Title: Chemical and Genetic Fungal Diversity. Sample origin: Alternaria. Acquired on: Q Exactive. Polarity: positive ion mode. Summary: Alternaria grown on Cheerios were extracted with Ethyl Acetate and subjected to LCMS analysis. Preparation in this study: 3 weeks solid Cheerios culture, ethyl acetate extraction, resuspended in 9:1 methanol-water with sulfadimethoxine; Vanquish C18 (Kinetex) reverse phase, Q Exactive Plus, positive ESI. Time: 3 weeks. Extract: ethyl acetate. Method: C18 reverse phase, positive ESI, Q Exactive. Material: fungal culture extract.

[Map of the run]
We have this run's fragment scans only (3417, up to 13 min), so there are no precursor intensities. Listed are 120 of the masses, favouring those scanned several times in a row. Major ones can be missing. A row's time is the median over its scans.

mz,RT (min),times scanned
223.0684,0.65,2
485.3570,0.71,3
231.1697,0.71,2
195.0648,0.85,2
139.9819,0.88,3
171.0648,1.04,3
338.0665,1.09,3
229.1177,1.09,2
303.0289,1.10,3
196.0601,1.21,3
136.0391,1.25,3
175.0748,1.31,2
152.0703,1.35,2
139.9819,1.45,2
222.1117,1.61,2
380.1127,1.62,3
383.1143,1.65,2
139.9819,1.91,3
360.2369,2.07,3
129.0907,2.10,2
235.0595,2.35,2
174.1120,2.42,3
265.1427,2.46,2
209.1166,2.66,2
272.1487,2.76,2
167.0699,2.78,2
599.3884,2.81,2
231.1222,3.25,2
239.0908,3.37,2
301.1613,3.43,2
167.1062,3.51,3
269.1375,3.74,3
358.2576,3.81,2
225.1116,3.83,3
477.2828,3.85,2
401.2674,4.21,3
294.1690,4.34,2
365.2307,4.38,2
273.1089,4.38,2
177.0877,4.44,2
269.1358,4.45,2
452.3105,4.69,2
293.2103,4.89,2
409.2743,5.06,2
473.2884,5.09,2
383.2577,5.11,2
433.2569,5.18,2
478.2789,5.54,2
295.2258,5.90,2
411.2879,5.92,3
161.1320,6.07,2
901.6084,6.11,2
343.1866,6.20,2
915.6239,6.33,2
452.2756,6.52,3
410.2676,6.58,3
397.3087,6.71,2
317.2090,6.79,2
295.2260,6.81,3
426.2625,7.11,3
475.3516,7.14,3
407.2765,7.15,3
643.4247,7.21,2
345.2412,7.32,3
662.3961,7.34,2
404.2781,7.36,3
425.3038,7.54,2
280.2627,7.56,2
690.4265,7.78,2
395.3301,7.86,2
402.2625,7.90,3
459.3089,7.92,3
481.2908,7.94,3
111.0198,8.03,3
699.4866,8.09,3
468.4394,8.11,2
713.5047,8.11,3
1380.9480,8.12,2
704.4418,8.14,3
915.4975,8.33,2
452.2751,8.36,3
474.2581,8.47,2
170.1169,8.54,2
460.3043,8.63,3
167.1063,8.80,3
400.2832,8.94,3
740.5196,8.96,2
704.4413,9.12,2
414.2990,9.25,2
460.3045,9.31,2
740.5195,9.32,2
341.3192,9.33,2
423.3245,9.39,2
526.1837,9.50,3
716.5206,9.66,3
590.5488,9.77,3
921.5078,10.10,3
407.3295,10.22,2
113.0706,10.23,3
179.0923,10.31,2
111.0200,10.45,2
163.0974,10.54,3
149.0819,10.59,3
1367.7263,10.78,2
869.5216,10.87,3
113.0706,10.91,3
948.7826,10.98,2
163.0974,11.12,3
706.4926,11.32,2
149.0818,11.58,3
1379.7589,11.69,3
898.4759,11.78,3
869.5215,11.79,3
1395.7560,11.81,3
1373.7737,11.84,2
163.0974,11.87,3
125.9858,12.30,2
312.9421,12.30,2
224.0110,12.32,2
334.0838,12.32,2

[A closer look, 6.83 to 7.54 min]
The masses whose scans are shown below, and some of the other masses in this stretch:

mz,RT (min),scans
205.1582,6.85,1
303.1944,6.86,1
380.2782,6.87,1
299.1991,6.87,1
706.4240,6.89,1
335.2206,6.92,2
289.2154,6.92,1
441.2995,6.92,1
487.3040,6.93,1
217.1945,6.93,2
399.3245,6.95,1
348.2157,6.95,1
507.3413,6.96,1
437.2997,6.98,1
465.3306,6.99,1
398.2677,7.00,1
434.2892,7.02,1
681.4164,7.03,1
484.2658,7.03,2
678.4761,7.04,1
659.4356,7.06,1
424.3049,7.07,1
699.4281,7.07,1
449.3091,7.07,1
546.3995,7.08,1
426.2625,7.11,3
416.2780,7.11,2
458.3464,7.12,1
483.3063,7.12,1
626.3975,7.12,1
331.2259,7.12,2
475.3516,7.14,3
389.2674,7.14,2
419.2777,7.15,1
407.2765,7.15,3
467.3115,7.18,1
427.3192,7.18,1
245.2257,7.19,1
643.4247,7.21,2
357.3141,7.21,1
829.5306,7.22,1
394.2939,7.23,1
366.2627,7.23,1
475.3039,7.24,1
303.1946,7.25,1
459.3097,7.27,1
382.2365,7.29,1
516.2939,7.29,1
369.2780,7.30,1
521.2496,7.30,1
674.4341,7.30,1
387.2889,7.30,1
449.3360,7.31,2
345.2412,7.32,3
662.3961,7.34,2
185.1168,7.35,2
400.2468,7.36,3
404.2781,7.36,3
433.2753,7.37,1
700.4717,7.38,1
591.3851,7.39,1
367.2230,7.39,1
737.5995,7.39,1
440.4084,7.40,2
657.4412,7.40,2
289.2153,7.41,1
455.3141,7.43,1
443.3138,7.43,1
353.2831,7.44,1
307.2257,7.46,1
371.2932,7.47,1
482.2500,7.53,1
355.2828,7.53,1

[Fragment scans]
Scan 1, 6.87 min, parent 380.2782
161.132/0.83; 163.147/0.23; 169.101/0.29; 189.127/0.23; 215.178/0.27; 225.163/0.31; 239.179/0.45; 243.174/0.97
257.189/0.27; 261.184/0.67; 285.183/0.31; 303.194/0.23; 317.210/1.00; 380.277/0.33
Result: Likely formula C22H34O4 ([M+NH4]+, ion C22H38NO4+). This scan alone may not settle the call. Confidence 0.79.
Peaks: m/z 380.277 C22H38NO4+ (precursor); m/z 317.210 C20H29O3+; m/z 303.194 C19H27O3+; m/z 285.183 C19H25O2+; m/z 261.184 C17H25O2+; m/z 215.178 C16H23+; m/z 189.127 C13H17O+; m/z 169.101 C13H13+; m/z 163.147 C12H19+; m/z 161.132 C12H17+

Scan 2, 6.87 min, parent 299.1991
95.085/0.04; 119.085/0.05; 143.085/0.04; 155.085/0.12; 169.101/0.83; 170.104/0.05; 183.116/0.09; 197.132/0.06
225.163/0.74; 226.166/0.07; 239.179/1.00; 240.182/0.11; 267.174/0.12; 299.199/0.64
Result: Losses from the precursor: CH4O to 267.174, C2H4O2 to 239.179. Fragments with one fitting formula: 169.101 C13H13+, 155.085 C12H11+. Candidate ion formulas, none certain: C20H27O2+, score 0.37. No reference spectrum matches.

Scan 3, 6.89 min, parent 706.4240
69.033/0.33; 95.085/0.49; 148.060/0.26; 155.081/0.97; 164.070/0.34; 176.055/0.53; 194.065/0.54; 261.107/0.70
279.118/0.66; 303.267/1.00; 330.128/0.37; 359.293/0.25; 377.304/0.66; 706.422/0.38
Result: Fragments with one fitting formula: 155.081 C7H11N2O2+, 148.060 C5H10NO4+, 95.085 C7H11+, 69.033 C4H5O+. Candidate ion formulas, none certain: C35H61N3NaO10+, score 0.10. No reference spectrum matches.

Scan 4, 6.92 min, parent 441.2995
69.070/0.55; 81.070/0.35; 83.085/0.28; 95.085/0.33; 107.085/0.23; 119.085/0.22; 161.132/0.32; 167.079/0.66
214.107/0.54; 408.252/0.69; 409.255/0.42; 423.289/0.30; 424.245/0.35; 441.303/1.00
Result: Losses from the precursor: H2O to 423.289. Fragments with one fitting formula: 161.132 C12H17+, 119.085 C9H11+, 107.085 C8H11+, 95.085 C7H11+, 83.085 C6H11+, 81.070 C6H9+, 69.070 C5H9+. No formula scored well. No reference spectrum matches.

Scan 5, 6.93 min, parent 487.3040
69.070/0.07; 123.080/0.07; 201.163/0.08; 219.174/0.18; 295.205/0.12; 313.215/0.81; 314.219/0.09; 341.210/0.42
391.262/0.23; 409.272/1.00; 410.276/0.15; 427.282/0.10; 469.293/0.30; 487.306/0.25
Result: Likely formula C29H42O6 ([M+H]+, ion C29H43O6+). Confidence 0.82.
Peaks: m/z 487.306 C29H43O6+ (precursor); m/z 469.293 C29H41O5+ (H2O lost); m/z 427.282 C27H39O4+ (C2H4O2 lost); m/z 409.272 C27H37O3+ (C2H6O3 lost); m/z 391.262 C27H35O2+; m/z 341.210 C22H29O3+; m/z 313.215 C21H29O2+; m/z 295.205 C21H27O+; m/z 219.174 C15H23O+; m/z 201.163 C15H21+; m/z 123.080 C8H11O+; m/z 69.070 C5H9+

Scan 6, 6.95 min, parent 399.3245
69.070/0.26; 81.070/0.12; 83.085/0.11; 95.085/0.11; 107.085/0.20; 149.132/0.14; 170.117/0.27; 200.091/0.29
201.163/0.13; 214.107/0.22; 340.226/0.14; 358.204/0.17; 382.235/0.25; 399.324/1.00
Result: Composition C27H43O2+; not identified further. Confidence 0.93.
Peaks: m/z 399.324 C27H43O2+ (precursor); m/z 201.163 C15H21+; m/z 149.132 C11H17+; m/z 107.085 C8H11+; m/z 95.085 C7H11+; m/z 83.085 C6H11+; m/z 81.070 C6H9+; m/z 69.070 C5H9+

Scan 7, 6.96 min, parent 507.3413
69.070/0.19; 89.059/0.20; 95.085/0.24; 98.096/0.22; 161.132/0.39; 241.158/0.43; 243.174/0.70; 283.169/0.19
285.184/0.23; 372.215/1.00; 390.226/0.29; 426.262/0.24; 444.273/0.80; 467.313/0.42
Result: Best ion formula, uncertain: C28H47N2O6+. Another ion of the same compound would help confirm this. Confidence 0.51.
Peaks: m/z 444.273 C26H38NO5+; m/z 426.262 C26H36NO4+; m/z 390.226 C22H32NO5+; m/z 285.184 C19H25O2+; m/z 243.174 C17H23O+; m/z 241.158 C17H21O+; m/z 161.132 C12H17+; m/z 98.096 C6H12N+; m/z 95.085 C7H11+; m/z 69.070 C5H9+

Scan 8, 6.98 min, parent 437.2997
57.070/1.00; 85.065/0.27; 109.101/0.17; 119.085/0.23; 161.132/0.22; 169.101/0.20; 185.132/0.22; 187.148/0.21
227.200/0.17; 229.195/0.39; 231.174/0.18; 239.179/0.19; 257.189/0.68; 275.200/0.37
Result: Likely formula C24H37NO5 ([M+NH4]+, ion C24H41N2O5+). Confidence 0.82.
Peaks: m/z 275.200 C18H27O2+; m/z 257.189 C18H25O+; m/z 239.179 C18H23+; m/z 231.174 C16H23O+; m/z 229.195 C17H25+; m/z 227.200 C14H27O2+; m/z 187.148 C14H19+; m/z 185.132 C14H17+; m/z 169.101 C13H13+; m/z 161.132 C12H17+; m/z 119.085 C9H11+; m/z 109.101 C8H13+; m/z 85.065 C5H9O+; m/z 57.070 C4H9+

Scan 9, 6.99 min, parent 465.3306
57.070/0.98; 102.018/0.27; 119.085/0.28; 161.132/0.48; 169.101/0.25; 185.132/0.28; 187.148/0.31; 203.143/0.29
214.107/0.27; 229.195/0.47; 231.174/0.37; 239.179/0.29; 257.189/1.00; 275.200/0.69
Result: Best ion formula, uncertain: C26H45N2O5+. Another ion of the same compound would help confirm this. Confidence 0.86.
Peaks: m/z 275.200 C18H27O2+; m/z 257.189 C18H25O+; m/z 239.179 C18H23+; m/z 231.174 C16H23O+; m/z 229.195 C17H25+; m/z 214.107 C10H16NO4+; m/z 203.143 C14H19O+; m/z 187.148 C14H19+; m/z 185.132 C14H17+; m/z 169.101 C13H13+; m/z 161.132 C12H17+; m/z 119.085 C9H11+; m/z 102.018 C3H4NO3+; m/z 57.070 C4H9+

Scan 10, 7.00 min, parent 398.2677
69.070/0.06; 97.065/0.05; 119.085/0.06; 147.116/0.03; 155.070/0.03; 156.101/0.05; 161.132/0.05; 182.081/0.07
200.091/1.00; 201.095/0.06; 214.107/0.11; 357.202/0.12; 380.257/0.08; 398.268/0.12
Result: Composition C25H36NO3+; not identified further. Another ion of the same compound would help confirm this. Much of the strong signal is not assigned to this ion.

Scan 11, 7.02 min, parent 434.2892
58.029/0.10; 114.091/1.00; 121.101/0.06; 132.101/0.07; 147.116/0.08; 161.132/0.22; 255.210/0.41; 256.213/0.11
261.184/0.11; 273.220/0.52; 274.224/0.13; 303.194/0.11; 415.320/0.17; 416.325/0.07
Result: Best ion formula, uncertain: C25H40NO5+. Confidence 0.85.
Peaks: m/z 303.194 C19H27O3+; m/z 273.220 C19H29O+; m/z 261.184 C17H25O2+; m/z 255.210 C19H27+; m/z 161.132 C12H17+; m/z 147.116 C11H15+; m/z 132.101 C6H14NO2+; m/z 114.091 C6H12NO+; m/z 58.029 C2H4NO+

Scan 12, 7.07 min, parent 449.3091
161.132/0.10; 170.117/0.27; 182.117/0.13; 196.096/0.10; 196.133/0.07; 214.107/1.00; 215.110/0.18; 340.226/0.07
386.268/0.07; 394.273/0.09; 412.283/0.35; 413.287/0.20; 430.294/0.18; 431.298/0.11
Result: Losses from the precursor: H2O to 431.298. Fragments with one fitting formula: 170.117 C9H16NO2+, 161.132 C12H17+. No formula scored well. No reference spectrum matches.

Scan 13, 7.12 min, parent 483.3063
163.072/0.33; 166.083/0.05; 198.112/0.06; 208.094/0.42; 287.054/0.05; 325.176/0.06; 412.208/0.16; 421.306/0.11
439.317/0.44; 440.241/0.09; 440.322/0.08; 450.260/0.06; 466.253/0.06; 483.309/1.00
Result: Likely formula C28H44O5 ([M+Na]+, ion C28H44NaO5+). This scan alone may not settle the call. Confidence 0.85.
Peaks: m/z 483.309 C28H44NaO5+ (precursor); m/z 439.317 C27H44NaO3+ (CO2 lost); m/z 421.306 C27H42NaO2+ (CH2O3 lost); m/z 325.176 C19H26NaO3+; m/z 163.072 C8H12NaO2+

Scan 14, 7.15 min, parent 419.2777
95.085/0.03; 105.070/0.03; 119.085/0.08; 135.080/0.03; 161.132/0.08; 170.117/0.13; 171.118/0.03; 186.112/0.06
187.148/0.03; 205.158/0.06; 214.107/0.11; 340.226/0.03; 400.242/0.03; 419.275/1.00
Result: Fragments with one fitting formula: 170.117 C9H16NO2+, 161.132 C12H17+, 135.080 C9H11O+, 119.085 C9H11+, 105.070 C8H9+, 95.085 C7H11+. No formula scored well. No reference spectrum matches.

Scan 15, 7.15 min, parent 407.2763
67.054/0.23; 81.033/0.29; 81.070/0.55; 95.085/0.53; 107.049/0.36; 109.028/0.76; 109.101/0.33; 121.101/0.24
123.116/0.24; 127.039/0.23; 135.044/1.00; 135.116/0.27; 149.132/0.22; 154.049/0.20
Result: Fragments with one fitting formula: 154.049 C7H8NO3+, 149.132 C11H17+, 135.116 C10H15+, 127.039 C6H7O3+, 123.116 C9H15+, 109.101 C8H13+, 109.028 C6H5O2+, 107.049 C7H7O+, 95.085 C7H11+, 81.070 C6H9+, 81.033 C5H5O+, 67.054 C5H7+. No formula scored well. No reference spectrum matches.

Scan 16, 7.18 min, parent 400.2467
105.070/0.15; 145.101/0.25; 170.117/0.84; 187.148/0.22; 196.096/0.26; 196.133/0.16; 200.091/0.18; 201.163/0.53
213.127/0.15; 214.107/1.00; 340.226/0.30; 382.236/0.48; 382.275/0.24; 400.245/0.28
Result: Best ion formula, uncertain: C24H34NO4+. This scan alone may not settle the call. Confidence 0.89.
Peaks: m/z 400.245 C24H34NO4+ (precursor); m/z 382.236 C24H32NO3+ (H2O lost); m/z 340.226 C22H30NO2+ (C2H4O2 lost); m/z 214.107 C10H16NO4+; m/z 213.127 C15H17O+; m/z 201.163 C15H21+; m/z 200.091 C9H14NO4+; m/z 196.133 C11H18NO2+; m/z 196.096 C10H14NO3+; m/z 187.148 C14H19+; m/z 170.117 C9H16NO2+; m/z 145.101 C11H13+; m/z 105.070 C8H9+

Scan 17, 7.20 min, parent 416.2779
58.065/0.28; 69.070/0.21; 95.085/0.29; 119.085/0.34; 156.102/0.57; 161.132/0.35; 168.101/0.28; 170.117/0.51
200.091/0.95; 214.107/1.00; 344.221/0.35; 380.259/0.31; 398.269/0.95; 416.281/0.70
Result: Fragments with one fitting formula: 170.117 C9H16NO2+, 161.132 C12H17+, 156.102 C8H14NO2+, 119.085 C9H11+, 95.085 C7H11+, 69.070 C5H9+, 58.065 C3H8N+. No formula scored well. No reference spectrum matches.

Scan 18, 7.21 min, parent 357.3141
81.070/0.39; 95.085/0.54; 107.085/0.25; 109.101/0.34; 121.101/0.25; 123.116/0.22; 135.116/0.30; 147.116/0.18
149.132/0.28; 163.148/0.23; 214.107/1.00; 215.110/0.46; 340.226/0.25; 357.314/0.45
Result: Likely formula C25H40O ([M+H]+, ion C25H41O+). Confidence 0.73.
Peaks: m/z 357.314 C25H41O+ (precursor); m/z 163.148 C12H19+; m/z 149.132 C11H17+; m/z 147.116 C11H15+; m/z 135.116 C10H15+; m/z 123.116 C9H15+; m/z 109.101 C8H13+; m/z 107.085 C8H11+; m/z 95.085 C7H11+; m/z 81.070 C6H9+

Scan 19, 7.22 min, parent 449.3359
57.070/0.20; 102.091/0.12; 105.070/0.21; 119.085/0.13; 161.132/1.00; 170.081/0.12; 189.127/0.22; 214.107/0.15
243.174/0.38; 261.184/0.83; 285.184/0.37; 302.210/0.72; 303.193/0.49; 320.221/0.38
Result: Candidate ion formulas, none certain: C26H45N2O4+, score 0.56. If right, neutral C26H44N2O4, [M+H]+. If C26H45N2O4+: peaks explained: 320.221 C19H30NO3+, 302.210 C19H28NO2+, 261.184 C17H25O2+, 243.174 C17H23O+, 214.107 C10H16NO4+, 189.127 C13H17O+, 170.081 C8H12NO3+, 161.132 C12H17+, 119.085 C9H11+, 105.070 C8H9+, 102.091 C5H12NO+, 57.070 C4H9+. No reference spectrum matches.

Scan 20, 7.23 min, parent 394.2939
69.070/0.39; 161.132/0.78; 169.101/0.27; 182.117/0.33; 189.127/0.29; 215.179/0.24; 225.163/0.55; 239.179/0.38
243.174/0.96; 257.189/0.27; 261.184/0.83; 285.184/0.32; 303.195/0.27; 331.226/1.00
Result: Composition C23H40NO4+; not identified further. This scan alone may not settle the call. Confidence 0.93.
Peaks: m/z 331.226 C21H31O3+; m/z 261.184 C17H25O2+; m/z 215.179 C16H23+; m/z 189.127 C13H17O+; m/z 182.117 C10H16NO2+; m/z 169.101 C13H13+; m/z 161.132 C12H17+; m/z 69.070 C5H9+

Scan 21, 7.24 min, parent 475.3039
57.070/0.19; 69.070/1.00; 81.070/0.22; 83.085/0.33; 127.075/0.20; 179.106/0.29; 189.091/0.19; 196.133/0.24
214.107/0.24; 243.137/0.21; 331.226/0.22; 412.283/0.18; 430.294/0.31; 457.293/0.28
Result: Likely formula C28H42O6 ([M+H]+, ion C28H43O6+). Confidence 0.76.
Peaks: m/z 457.293 C28H41O5+ (H2O lost); m/z 331.226 C21H31O3+; m/z 243.137 C16H19O2+; m/z 189.091 C12H13O2+; m/z 179.106 C11H15O2+; m/z 127.075 C7H11O2+; m/z 83.085 C6H11+; m/z 81.070 C6H9+; m/z 69.070 C5H9+; m/z 57.070 C4H9+

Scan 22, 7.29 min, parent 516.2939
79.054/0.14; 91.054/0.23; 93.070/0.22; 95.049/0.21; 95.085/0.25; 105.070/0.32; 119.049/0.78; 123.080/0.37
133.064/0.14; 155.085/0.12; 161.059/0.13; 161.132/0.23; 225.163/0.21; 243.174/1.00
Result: Best ion formula, uncertain: C29H42NO7+. Confidence 0.81.
Peaks: m/z 243.174 C17H23O+; m/z 225.163 C17H21+; m/z 161.132 C12H17+; m/z 161.059 C10H9O2+; m/z 155.085 C12H11+; m/z 133.064 C9H9O+; m/z 123.080 C8H11O+; m/z 119.049 C8H7O+; m/z 105.070 C8H9+; m/z 95.085 C7H11+; m/z 95.049 C6H7O+; m/z 93.070 C7H9+; m/z 91.054 C7H7+; m/z 79.054 C6H7+

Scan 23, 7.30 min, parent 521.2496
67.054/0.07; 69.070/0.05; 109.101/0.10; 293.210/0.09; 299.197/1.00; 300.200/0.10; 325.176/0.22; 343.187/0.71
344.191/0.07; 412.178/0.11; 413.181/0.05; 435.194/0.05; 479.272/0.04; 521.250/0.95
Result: Likely formula C29H38O7 ([M+Na]+, ion C29H38NaO7+). Confidence 0.76.
Peaks: m/z 521.250 C29H38NaO7+ (precursor); m/z 343.187 C19H28NaO4+; m/z 325.176 C19H26NaO3+; m/z 299.197 C18H28NaO2+; m/z 293.210 C18H29O3+; m/z 109.101 C8H13+; m/z 69.070 C5H9+; m/z 67.054 C5H7+

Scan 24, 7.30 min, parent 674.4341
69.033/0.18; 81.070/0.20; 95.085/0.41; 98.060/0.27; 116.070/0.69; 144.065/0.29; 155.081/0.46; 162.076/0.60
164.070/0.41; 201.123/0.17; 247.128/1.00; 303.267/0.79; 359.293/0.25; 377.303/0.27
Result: Tentatively Fusaristatin B, C=C1NC(=O)C(C)C(CCC(C)C(=O)C=CC(C)=CCCC(C)CCCCCC)OC(=O)C(CCCC(=O)O)NC(=O)C(C)CNC1=O or a related isomer (C37H59N3O8, [M+H]+). Confidence 0.51.
Peaks: m/z 377.303 C24H41O3+; m/z 359.293 C24H39O2+; m/z 303.267 C21H35O+; m/z 247.128 C10H19N2O5+; m/z 201.123 C9H17N2O3+; m/z 164.070 C9H10NO2+; m/z 162.076 C6H12NO4+; m/z 155.081 C7H11N2O2+; m/z 144.065 C6H10NO3+; m/z 116.070 C5H10NO2+; m/z 98.060 C5H8NO+; m/z 95.085 C7H11+; m/z 81.070 C6H9+; m/z 69.033 C4H5O+
Chance of each structure for C37H59N3O8 [M+H]+: Fusaristatin B, C=C1NC(=O)C(C)C(CCC(C)C(=O)C=CC(C)=CCCC(C)CCCCCC)OC(=O)C(CCCC(=O)O)NC(=O)C(C)CNC1=O 0.38; other 0.62

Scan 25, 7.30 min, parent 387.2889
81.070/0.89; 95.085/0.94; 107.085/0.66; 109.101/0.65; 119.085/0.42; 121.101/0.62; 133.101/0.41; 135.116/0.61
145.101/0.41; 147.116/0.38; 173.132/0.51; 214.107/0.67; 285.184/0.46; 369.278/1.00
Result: Losses from the precursor: H2O to 369.278. Fragments with one fitting formula: 173.132 C13H17+, 147.116 C11H15+, 145.101 C11H13+, 135.116 C10H15+, 133.101 C10H13+, 119.085 C9H11+, 109.101 C8H13+, 107.085 C8H11+, 95.085 C7H11+, 81.070 C6H9+. No formula scored well. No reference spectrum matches.

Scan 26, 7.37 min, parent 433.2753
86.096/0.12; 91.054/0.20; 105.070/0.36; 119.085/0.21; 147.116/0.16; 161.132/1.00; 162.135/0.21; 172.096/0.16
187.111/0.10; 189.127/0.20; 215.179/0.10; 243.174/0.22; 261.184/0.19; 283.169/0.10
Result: Fragments with one fitting formula: 172.096 C8H14NO3+, 161.132 C12H17+, 147.116 C11H15+, 119.085 C9H11+, 105.070 C8H9+, 91.054 C7H7+, 86.096 C5H12N+. Commonly read as 91.054 (benzyl or tropylium), though other structures fit. No formula scored well. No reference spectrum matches.

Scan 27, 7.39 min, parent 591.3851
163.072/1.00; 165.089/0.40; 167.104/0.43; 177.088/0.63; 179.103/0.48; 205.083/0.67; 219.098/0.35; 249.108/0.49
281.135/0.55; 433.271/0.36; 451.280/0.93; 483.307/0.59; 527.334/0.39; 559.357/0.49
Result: Best ion formula, uncertain: C32H56NaO8+. Confidence 0.58.
Peaks: m/z 559.357 C31H52NaO7+ (CH4O lost); m/z 281.135 C13H22NaO5+; m/z 249.108 C12H18NaO4+; m/z 219.098 C11H16NaO3+; m/z 205.083 C10H14NaO3+; m/z 179.103 C9H16NaO2+; m/z 177.088 C9H14NaO2+; m/z 167.104 C8H16NaO2+; m/z 165.089 C8H14NaO2+; m/z 163.072 C8H12NaO2+

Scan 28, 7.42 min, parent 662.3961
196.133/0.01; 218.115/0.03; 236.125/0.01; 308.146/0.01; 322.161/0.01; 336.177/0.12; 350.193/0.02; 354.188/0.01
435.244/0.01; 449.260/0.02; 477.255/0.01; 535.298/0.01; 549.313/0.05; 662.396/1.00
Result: Likely formula C33H57N3O9 ([M+Na]+, ion C33H57N3NaO9+). Confidence 1.00.
Peaks: m/z 662.396 C33H57N3NaO9+ (precursor); m/z 549.313 C27H46N2NaO8+; m/z 477.255 C23H38N2NaO7+; m/z 449.260 C22H38N2NaO6+; m/z 435.244 C21H36N2NaO6+; m/z 354.188 C16H29NNaO6+; m/z 350.193 C17H29NNaO5+; m/z 336.177 C16H27NNaO5+; m/z 308.146 C14H23NNaO5+; m/z 236.125 C11H19NNaO3+; m/z 218.115 C11H17NNaO2+; m/z 196.133 C11H18NO2+

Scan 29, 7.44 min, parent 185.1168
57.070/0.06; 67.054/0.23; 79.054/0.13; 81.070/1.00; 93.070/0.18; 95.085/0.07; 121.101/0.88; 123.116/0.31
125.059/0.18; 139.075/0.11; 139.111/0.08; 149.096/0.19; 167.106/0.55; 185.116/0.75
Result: Likely formula C10H16O3 ([M+H]+, ion C10H17O3+). Confidence 0.94.
Peaks: m/z 185.116 C10H17O3+ (precursor); m/z 167.106 C10H15O2+ (H2O lost); m/z 149.096 C10H13O+ (2 H2O lost); m/z 139.111 C9H15O+ (CH2O2 lost); m/z 139.075 C8H11O2+ (C2H6O lost); m/z 125.059 C7H9O2+ (C3H8O lost); m/z 123.116 C9H15+ (CH2O3 lost); m/z 95.085 C7H11+ (C3H6O3 lost); m/z 93.070 C7H9+ (C3H8O3 lost); m/z 81.070 C6H9+; m/z 79.054 C6H7+; m/z 67.054 C5H7+; m/z 57.070 C4H9+

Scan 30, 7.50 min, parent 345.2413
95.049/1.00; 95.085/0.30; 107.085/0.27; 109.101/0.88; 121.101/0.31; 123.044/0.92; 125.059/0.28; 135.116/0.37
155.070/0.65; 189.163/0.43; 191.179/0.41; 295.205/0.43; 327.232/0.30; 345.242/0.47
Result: Composition C22H33O3+; not identified further. Confidence 1.00.
Peaks: m/z 345.242 C22H33O3+ (precursor); m/z 327.232 C22H31O2+ (H2O lost); m/z 295.205 C21H27O+; m/z 191.179 C14H23+; m/z 189.163 C14H21+; m/z 155.070 C8H11O3+; m/z 135.116 C10H15+; m/z 125.059 C7H9O2+; m/z 123.044 C7H7O2+; m/z 109.101 C8H13+; m/z 107.085 C8H11+; m/z 95.085 C7H11+; m/z 95.049 C6H7O+

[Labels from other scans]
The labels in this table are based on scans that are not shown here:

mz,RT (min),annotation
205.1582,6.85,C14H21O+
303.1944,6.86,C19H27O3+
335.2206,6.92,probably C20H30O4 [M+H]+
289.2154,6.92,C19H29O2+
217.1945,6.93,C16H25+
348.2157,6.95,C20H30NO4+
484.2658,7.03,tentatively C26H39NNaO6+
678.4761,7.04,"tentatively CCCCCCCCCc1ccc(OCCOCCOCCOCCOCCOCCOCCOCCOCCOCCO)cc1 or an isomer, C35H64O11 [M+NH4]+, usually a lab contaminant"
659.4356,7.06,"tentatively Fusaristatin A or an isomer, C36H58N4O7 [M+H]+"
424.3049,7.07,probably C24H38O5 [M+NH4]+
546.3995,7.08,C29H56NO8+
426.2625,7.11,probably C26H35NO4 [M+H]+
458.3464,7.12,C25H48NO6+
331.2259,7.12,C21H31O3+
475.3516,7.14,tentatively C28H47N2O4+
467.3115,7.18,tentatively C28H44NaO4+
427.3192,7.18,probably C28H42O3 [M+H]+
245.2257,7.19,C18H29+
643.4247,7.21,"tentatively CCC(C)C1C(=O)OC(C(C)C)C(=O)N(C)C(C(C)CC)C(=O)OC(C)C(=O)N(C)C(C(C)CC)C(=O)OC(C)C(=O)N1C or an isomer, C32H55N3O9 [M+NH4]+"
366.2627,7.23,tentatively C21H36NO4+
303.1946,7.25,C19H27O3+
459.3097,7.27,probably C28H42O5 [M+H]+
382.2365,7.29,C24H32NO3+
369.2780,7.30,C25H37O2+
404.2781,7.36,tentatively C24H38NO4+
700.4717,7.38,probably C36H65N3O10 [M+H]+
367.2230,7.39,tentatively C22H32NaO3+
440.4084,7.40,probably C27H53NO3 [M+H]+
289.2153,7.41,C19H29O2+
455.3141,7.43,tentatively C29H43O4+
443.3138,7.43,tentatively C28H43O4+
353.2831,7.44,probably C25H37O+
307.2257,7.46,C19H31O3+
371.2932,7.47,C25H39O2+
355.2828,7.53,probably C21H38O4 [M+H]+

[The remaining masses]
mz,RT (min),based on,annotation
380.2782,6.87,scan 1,probably C22H34O4 [M+NH4]+
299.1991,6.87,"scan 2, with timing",probably [M+H-2H2O]+ of the molecule that gives 335.2206 (C20H30O4)
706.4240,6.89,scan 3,unassigned
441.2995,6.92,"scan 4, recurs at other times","unassigned (perhaps background, or a peak's tail)"
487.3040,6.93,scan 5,probably C29H42O6 [M+H]+
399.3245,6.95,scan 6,C27H43O2+
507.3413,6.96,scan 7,tentatively C28H47N2O6+
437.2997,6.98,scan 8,probably C24H37NO5 [M+NH4]+
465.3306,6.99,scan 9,tentatively C26H45N2O5+
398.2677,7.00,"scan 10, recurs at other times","probably C25H36NO3+ (the spectrum may be mixed) (perhaps background, or a peak's tail)"
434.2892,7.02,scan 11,tentatively C25H40NO5+
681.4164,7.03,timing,probably [M+Na]+ of the molecule that gives 659.4356 (tentatively Fusaristatin A or an isomer)
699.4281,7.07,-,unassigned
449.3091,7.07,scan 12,unassigned
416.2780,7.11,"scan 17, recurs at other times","unassigned (perhaps background, or a peak's tail)"
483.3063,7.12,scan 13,probably C28H44O5 [M+Na]+
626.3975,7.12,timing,probably [M+H]+ of the molecule that gives 643.4247 (C32H55N3O9)
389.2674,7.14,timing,probably [M+H-H2O]+ of the molecule that gives 424.3049 (C24H38O5)
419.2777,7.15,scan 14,unassigned
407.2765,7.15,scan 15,unassigned
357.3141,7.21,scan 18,probably C25H40O [M+H]+
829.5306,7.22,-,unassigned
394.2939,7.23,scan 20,probably C23H40NO4+
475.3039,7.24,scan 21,probably C28H42O6 [M+H]+
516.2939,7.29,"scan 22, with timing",probably [M+NH4]+ of the molecule that gives 521.2496 (C29H38O7)
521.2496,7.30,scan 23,probably C29H38O7 [M+Na]+
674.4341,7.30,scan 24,"tentatively Fusaristatin B or an isomer, C37H59N3O8 [M+H]+"
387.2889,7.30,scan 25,unassigned
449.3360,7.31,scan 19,unassigned
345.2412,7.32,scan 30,C22H33O3+
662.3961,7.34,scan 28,probably C33H57N3O9 [M+Na]+
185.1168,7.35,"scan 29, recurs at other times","probably C10H16O3 [M+H]+ (perhaps background, or a peak's tail)"
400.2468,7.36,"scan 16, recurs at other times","tentatively C24H34NO4+ (perhaps background, or a peak's tail)"
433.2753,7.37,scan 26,unassigned
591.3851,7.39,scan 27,tentatively C32H56NaO8+
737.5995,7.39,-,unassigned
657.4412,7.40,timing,probably [M+NH4]+ of the molecule that gives 662.3961 (C33H57N3O9)
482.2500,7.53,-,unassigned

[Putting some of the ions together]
- At 6.92 min, 2 masses probably come from one molecule, C20H30O4: 335.2206 [M+H]+ and 299.1991 [M+H-2H2O]+.
- At 7.06 min, 2 masses probably come from one molecule, tentatively Fusaristatin A or an isomer (C36H58N4O7): 659.4356 [M+H]+ and 681.4164 [M+Na]+.
- At 7.07 min, 2 masses probably come from one molecule, C24H38O5: 424.3049 [M+NH4]+ and 389.2674 [M+H-H2O]+.
- At 7.21 min, 2 masses probably come from one molecule, tentatively CCC(C)C1C(=O)OC(C(C)C)C(=O)N(C)C(C(C)CC)C(=O)OC(C)C(=O)N(C)C(C(C)CC)C(=O)OC(C)C(=O)N1C or an isomer (C32H55N3O9): 643.4247 [M+NH4]+ and 626.3975 [M+H]+.
- At 7.30 min, 2 masses probably come from one molecule, C29H38O7: 521.2496 [M+Na]+ and 516.2939 [M+NH4]+.
- At 7.34 min, 2 masses probably come from one molecule, C33H57N3O9: 662.3961 [M+Na]+ and 657.4412 [M+NH4]+.